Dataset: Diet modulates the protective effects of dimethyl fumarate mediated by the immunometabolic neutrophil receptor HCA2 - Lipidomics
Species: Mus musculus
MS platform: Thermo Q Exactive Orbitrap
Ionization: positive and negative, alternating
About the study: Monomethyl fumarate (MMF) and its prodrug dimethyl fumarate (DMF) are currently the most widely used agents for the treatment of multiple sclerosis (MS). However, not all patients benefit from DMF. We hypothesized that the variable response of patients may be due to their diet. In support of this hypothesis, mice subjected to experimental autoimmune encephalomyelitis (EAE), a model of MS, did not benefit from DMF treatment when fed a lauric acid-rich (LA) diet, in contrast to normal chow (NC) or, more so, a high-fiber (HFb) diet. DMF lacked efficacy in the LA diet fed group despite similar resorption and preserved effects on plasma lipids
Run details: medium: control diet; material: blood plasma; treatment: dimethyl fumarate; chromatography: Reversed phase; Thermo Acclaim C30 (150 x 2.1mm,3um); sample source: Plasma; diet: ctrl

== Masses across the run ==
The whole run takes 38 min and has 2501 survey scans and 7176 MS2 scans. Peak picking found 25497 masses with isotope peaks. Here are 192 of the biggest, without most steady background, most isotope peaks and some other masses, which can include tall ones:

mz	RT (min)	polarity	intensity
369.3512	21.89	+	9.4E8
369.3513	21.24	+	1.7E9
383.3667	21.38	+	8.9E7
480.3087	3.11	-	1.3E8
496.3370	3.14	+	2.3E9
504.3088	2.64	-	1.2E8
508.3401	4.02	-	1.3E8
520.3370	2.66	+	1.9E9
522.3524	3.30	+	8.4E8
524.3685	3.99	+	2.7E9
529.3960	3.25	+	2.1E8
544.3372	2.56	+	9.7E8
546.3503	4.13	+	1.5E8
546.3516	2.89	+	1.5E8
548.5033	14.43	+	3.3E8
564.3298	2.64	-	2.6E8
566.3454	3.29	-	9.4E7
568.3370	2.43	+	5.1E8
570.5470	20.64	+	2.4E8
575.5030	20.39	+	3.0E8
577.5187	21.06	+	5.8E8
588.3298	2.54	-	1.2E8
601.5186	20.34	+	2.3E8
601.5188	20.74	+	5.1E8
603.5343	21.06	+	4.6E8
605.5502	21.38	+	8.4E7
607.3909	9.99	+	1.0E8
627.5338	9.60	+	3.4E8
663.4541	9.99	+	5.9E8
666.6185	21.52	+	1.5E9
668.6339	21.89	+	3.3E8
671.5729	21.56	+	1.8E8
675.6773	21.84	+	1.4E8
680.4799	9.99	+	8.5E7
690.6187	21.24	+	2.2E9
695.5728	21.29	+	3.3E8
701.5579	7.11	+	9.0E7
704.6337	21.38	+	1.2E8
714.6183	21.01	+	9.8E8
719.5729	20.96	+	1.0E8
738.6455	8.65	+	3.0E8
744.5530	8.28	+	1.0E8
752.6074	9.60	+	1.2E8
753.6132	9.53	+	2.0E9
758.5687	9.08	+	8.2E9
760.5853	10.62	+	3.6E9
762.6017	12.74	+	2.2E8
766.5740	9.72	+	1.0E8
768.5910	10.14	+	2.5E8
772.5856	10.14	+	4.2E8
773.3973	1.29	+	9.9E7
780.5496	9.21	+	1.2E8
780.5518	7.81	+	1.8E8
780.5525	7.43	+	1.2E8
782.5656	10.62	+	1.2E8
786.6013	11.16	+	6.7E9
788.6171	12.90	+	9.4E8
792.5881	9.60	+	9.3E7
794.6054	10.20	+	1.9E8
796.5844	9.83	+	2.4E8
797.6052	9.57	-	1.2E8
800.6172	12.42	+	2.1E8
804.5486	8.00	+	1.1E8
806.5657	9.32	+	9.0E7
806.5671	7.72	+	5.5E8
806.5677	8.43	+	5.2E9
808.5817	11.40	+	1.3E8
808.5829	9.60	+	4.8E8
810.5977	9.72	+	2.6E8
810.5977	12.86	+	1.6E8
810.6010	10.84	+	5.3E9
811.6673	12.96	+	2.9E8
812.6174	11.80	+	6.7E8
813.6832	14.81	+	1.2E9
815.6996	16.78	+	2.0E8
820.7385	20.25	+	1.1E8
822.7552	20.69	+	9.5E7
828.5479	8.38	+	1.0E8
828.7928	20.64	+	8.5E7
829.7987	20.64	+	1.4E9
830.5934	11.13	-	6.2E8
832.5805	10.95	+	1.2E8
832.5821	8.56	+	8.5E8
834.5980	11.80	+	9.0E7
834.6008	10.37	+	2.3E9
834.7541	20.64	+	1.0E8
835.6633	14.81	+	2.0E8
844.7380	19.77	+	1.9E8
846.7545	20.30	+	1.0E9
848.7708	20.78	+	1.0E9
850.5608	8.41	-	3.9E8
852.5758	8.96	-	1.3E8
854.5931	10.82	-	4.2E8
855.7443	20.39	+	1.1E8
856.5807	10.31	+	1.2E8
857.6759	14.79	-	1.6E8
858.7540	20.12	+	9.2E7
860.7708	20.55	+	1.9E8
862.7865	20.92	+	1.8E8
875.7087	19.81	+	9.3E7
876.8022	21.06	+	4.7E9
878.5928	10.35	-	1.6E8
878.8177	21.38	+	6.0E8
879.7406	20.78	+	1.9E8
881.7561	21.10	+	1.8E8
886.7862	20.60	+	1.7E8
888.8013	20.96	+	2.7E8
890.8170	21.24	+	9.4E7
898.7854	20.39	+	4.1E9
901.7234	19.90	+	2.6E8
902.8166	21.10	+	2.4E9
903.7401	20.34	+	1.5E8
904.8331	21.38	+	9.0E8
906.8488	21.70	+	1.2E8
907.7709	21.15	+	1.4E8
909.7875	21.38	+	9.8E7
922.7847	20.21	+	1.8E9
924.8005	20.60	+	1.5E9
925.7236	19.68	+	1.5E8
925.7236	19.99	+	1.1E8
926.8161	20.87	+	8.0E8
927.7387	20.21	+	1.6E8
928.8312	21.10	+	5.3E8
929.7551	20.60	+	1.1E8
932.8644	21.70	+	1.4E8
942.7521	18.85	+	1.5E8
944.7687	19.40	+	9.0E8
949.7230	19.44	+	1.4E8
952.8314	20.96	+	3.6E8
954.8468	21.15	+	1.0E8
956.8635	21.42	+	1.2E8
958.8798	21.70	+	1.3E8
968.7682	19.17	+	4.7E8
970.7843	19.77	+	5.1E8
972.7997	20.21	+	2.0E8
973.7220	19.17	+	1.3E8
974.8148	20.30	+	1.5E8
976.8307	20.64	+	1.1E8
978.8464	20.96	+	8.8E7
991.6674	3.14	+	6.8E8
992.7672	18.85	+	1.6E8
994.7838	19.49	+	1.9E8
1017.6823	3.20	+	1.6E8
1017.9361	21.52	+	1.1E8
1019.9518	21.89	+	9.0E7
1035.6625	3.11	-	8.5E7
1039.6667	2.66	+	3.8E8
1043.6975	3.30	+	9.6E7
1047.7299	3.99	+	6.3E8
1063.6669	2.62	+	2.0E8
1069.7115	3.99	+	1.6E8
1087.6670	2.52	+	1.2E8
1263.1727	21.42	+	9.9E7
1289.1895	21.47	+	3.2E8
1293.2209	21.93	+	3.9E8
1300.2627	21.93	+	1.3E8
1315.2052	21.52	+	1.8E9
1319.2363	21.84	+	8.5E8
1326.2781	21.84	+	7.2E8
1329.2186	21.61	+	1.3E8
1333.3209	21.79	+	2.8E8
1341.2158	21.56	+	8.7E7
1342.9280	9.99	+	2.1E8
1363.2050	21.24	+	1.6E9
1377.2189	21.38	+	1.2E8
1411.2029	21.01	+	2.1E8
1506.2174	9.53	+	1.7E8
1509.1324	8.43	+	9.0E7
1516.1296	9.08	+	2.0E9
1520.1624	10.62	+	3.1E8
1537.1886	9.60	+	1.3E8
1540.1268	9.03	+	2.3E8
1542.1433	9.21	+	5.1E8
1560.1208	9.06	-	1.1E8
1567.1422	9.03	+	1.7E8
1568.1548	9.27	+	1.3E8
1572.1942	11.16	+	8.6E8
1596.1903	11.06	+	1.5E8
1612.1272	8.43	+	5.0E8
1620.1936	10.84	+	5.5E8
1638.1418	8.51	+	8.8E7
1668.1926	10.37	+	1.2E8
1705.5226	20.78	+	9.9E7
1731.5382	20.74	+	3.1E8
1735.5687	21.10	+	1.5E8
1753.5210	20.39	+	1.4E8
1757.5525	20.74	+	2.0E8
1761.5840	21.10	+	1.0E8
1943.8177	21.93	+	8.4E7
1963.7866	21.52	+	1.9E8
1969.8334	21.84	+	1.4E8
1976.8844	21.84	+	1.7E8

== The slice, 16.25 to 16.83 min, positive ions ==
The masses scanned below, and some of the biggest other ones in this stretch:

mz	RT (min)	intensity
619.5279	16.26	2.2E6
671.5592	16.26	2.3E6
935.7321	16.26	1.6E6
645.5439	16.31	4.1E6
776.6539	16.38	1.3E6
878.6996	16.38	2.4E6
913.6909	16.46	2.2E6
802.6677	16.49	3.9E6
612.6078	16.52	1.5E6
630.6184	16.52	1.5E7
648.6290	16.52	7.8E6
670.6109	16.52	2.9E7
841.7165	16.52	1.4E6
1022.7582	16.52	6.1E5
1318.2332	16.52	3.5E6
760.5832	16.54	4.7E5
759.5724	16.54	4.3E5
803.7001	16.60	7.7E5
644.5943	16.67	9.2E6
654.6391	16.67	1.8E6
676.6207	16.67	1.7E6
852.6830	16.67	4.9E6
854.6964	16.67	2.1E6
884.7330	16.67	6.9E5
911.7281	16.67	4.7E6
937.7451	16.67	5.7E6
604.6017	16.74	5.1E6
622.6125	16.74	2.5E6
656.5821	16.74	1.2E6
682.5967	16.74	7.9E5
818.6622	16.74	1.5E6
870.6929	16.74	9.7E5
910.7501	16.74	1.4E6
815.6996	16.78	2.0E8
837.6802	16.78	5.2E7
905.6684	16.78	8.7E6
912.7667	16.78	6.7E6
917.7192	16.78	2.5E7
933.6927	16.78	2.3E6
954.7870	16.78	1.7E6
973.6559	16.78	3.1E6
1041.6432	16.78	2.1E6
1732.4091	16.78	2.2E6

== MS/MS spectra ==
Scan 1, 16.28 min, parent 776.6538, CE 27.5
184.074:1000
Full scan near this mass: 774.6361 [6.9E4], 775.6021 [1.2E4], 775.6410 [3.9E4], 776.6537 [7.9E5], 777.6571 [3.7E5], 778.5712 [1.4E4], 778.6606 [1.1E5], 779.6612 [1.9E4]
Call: ether phosphatidylcholine; PC O-36:0; C44H90NO7P; [M+H]+.
Fragment ions:
- 184.074 C5H15NO4P+

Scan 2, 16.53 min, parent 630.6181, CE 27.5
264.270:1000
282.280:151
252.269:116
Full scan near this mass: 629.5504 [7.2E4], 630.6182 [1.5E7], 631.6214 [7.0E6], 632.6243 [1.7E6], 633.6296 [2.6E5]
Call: Lipid: Cer 18:1;O2/24:1 (C42H81NO3, [M+H-H2O]+).
Fragment ions:
- 252.269 C17H34N+
- 264.270 C18H34N+
- 282.280 C18H36NO+

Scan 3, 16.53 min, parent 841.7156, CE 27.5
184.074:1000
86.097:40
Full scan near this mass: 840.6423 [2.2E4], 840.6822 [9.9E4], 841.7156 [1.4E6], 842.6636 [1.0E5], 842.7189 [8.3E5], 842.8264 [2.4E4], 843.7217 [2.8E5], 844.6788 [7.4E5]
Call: [M+H]+ of SM 44:2;O2, C49H97N2O6P (rule-based lipid annotation).
Fragment ions:
- 86.097 C5H12N+
- 184.074 C5H15NO4P+

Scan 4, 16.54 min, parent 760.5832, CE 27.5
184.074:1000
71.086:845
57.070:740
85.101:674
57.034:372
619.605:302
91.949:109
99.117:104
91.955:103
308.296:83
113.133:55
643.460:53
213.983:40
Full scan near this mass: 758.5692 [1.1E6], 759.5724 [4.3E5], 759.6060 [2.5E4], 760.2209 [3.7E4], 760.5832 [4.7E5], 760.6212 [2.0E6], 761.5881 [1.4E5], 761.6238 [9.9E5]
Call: Probably PC 34:1, C42H82NO8P, as [M+H]+. Confidence 0.83. The spectrum may be mixed.
Fragment ions:
- 57.034 C3H5O+
- 57.070 C4H9+
- 71.086 C5H11+
- 85.101 C6H13+
- 99.117 C7H15+
- 113.133 C8H17+
- 184.074 C5H15NO4P+
- 308.296 C20H38NO+
- 619.605 C41H79O3+

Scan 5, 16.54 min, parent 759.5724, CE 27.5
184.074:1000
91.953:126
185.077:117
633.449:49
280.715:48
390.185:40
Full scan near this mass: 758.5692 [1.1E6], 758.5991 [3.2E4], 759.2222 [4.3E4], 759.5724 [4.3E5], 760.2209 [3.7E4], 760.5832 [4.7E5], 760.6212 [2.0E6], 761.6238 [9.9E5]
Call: [M+H]+ of PC 34:2, C42H80NO8P. The selected precursor is its M+1 isotope peak. Confidence 0.93.

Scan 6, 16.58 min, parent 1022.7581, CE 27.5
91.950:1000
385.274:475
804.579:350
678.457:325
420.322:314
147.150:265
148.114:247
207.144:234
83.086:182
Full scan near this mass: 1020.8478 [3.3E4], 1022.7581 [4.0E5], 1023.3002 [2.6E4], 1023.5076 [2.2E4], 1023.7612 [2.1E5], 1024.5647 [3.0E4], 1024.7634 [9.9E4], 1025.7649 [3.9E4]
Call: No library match. No confident formula. Low-mass fragments fit 147.150 C7H19N2O+, 83.086 C6H11+.

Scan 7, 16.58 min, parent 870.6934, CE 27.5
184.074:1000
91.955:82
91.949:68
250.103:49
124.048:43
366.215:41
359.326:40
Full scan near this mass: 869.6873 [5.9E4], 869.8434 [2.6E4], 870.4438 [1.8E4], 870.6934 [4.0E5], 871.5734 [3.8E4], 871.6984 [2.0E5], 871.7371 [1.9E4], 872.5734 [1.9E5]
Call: phosphatidylcholine; PC 42:2; C50H96NO8P; [M+H]+.
Fragment ions:
- 184.074 C5H15NO4P+

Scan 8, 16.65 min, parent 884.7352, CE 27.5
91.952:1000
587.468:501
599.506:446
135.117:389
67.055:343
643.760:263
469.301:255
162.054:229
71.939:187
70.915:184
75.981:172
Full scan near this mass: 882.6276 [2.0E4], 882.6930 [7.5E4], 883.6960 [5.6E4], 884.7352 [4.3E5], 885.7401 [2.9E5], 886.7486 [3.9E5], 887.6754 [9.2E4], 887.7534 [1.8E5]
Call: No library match. No confident formula. Low-mass fragments fit 135.117 C10H15+, 67.055 C5H7+.

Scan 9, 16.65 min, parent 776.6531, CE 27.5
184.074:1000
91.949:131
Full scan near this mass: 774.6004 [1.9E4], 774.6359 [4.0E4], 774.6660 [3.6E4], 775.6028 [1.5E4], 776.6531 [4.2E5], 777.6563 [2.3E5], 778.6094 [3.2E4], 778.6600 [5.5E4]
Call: Likely formula C44H90NO7P ([M+H]+, ion C44H91NO7P+). Confidence 0.81.
Fragment ions:
- 184.074 C5H15NO4P+

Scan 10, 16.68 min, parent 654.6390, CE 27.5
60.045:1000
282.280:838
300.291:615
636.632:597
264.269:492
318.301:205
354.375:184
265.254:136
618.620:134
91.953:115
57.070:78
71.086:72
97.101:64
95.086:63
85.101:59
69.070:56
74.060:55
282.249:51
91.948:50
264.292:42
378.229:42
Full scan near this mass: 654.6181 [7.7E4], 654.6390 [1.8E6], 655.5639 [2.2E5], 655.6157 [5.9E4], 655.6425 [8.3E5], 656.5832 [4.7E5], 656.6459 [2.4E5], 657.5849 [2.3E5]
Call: Likely formula C41H83NO4 ([M+H]+, ion C41H84NO4+). Confidence 0.99.
Fragment ions:
- 57.070 C4H9+
- 60.045 C2H6NO+
- 69.070 C5H9+
- 71.086 C5H11+
- 74.060 C3H8NO+
- 85.101 C6H13+
- 95.086 C7H11+
- 97.101 C7H13+
- 264.269 C18H34N+
- 265.254 C18H33O+
- 282.280 C18H36NO+
- 300.291 C18H38NO2+
- 318.301 C18H40NO3+
- 354.375 C23H48NO+
- 618.620 C41H80NO2+
- 636.632 C41H82NO3+

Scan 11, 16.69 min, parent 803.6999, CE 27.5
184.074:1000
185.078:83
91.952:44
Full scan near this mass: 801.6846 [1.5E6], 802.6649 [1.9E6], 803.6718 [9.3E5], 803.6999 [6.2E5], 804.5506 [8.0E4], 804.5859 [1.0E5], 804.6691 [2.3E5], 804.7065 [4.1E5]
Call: Likely formula C46H95N2O6P ([M+H]+, ion C46H96N2O6P+). Confidence 0.98.
Fragment ions:
- 184.074 C5H15NO4P+

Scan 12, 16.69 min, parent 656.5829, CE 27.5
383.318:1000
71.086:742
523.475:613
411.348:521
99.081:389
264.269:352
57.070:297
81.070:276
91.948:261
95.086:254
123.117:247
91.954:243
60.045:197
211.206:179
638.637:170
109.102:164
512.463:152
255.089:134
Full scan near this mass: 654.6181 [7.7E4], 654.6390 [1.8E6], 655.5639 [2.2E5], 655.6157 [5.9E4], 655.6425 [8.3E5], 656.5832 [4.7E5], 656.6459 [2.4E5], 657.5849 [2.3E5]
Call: The ion is C39H78NO6+. Confidence 1.00. Likely class: Glycerolipids.
Fragment ions:
- 57.070 C4H9+
- 71.086 C5H11+
- 81.070 C6H9+
- 95.086 C7H11+
- 99.081 C6H11O+
- 109.102 C8H13+
- 123.117 C9H15+
- 211.206 C14H27O+
- 264.269 C18H34N+
- 383.318 C23H43O4+
- 411.348 C25H47O4+
- 523.475 C33H63O4+

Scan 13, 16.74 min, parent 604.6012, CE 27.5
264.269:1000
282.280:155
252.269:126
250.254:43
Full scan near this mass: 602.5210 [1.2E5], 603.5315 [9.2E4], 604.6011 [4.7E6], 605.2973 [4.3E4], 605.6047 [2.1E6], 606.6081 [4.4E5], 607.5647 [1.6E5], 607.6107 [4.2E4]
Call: Cer 18:1;O2/22:0, C40H79NO3, [M+H-H2O]+; ceramide by its class-specific fragments.
Fragment ions:
- 250.254 C17H32N+
- 252.269 C17H34N+
- 264.269 C18H34N+
- 282.280 C18H36NO+

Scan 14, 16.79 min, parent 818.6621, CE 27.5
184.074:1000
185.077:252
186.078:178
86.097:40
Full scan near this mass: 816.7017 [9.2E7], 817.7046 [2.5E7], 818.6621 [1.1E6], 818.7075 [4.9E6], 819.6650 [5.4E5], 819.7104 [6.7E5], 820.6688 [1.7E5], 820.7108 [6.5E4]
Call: Likely formula C46H92NO8P ([M+H]+, ion C46H93NO8P+). This scan alone may not settle the call. Confidence 0.93. The spectrum may be mixed.
Fragment ions:
- 86.097 C5H12N+
- 184.074 C5H15NO4P+

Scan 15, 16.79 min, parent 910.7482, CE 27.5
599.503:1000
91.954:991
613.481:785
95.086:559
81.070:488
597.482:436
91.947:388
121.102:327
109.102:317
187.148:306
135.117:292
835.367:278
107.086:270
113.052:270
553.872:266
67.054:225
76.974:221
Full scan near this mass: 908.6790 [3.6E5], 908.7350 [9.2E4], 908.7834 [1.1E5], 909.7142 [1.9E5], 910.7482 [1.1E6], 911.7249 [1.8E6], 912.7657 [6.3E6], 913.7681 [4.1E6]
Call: Best ion formula, uncertain: C57H100NO7+. The call may need more than this one scan. Confidence 0.72.
Fragment ions:
- 67.054 C5H7+
- 81.070 C6H9+
- 95.086 C7H11+
- 107.086 C8H11+
- 109.102 C8H13+
- 121.102 C9H13+
- 135.117 C10H15+
- 187.148 C14H19+
- 599.503 C39H67O4+
- 613.481 C39H65O5+

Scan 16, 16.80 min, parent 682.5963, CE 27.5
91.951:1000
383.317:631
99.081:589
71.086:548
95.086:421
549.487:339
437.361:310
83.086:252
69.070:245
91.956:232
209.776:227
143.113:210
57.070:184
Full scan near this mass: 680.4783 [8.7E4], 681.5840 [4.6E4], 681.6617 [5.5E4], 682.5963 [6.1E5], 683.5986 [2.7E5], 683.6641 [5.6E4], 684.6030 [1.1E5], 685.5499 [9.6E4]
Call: Level 3: TG 38:1 | C41H76O6 | [M+NH4]+.
Fragment ions:
- 57.070 C4H9+
- 69.070 C5H9+
- 71.086 C5H11+
- 83.086 C6H11+
- 95.086 C7H11+
- 99.081 C6H11O+
- 383.317 C23H43O4+
- 437.361 C27H49O4+
- 549.487 C35H65O4+

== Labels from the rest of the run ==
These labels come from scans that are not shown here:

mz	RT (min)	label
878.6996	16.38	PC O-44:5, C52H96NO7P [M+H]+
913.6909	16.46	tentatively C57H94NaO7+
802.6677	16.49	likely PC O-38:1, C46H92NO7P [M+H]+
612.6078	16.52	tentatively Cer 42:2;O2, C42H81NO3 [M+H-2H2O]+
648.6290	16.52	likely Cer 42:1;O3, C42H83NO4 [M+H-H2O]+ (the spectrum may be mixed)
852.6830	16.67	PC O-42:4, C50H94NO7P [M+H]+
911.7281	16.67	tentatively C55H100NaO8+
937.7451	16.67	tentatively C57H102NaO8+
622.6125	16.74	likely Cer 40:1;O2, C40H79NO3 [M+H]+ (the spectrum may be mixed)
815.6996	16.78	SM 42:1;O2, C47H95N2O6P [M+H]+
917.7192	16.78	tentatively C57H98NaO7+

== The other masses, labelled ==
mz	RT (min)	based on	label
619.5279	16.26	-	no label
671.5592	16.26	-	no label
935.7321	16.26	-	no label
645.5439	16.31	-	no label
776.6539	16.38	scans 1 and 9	PC O-36:0, C44H90NO7P [M+H]+
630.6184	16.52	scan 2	Cer 18:1;O2/24:1, C42H81NO3 [M+H-H2O]+
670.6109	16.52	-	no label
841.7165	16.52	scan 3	SM 44:2;O2, C49H97N2O6P [M+H]+
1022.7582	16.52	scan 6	no label
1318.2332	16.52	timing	probably [2M+Na]+ of the molecule that gives 630.6184 (Cer 18:1;O2/24:1)
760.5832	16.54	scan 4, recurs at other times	likely PC 34:1, C42H82NO8P [M+H]+ (the spectrum may be mixed) (perhaps background, or a peak's tail)
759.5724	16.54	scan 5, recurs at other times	perhaps an isotope peak of C42H81NO8P+ (perhaps background, or a peak's tail)
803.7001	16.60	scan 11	probably C46H95N2O6P [M+H]+
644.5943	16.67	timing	probably [M+Na]+ of the molecule that gives 622.6125 (likely Cer 40:1;O2)
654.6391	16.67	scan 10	probably C41H83NO4 [M+H]+
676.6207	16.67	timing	probably [M+Na]+ of the molecule that gives 654.6391 (C41H83NO4)
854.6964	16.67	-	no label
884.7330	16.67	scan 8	no label
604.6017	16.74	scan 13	Cer 18:1;O2/22:0, C40H79NO3 [M+H-H2O]+
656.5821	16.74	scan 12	C39H78NO6+
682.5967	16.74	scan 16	TG 38:1, C41H76O6 [M+NH4]+
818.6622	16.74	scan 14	probably C46H92NO8P [M+H]+ (the spectrum may be mixed)
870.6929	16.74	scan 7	PC 42:2, C50H96NO8P [M+H]+
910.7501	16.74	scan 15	tentatively C57H100NO7+
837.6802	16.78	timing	probably [M+Na]+ of the molecule that gives 815.6996 (SM 42:1;O2)
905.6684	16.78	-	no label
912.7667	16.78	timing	probably [M+NH4]+ of the molecule that gives 917.7192 (tentatively C57H98O7)
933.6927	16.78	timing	probably [M+K]+ of the molecule that gives 917.7192 (tentatively C57H98O7)
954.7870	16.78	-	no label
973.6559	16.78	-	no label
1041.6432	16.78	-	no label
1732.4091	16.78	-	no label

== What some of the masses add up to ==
- At 16.52 min, 2 masses probably come from one molecule, Cer 18:1;O2/24:1 (C42H81NO3): 630.6184 [M+H-H2O]+ and 1318.2332 [2M+Na]+.
- At 16.67 min, 2 masses probably come from one molecule, C41H83NO4: 654.6391 [M+H]+ and 676.6207 [M+Na]+.
- At 16.74 min, 2 masses probably come from one molecule, likely Cer 40:1;O2 (C40H79NO3): 622.6125 [M+H]+ and 644.5943 [M+Na]+.
- At 16.78 min, 2 masses probably come from one molecule, SM 42:1;O2 (C47H95N2O6P): 815.6996 [M+H]+ and 837.6802 [M+Na]+.
- At 16.78 min, 3 masses probably come from one molecule, C57H98O7: 917.7192 [M+Na]+, 912.7667 [M+NH4]+ and 933.6927 [M+K]+.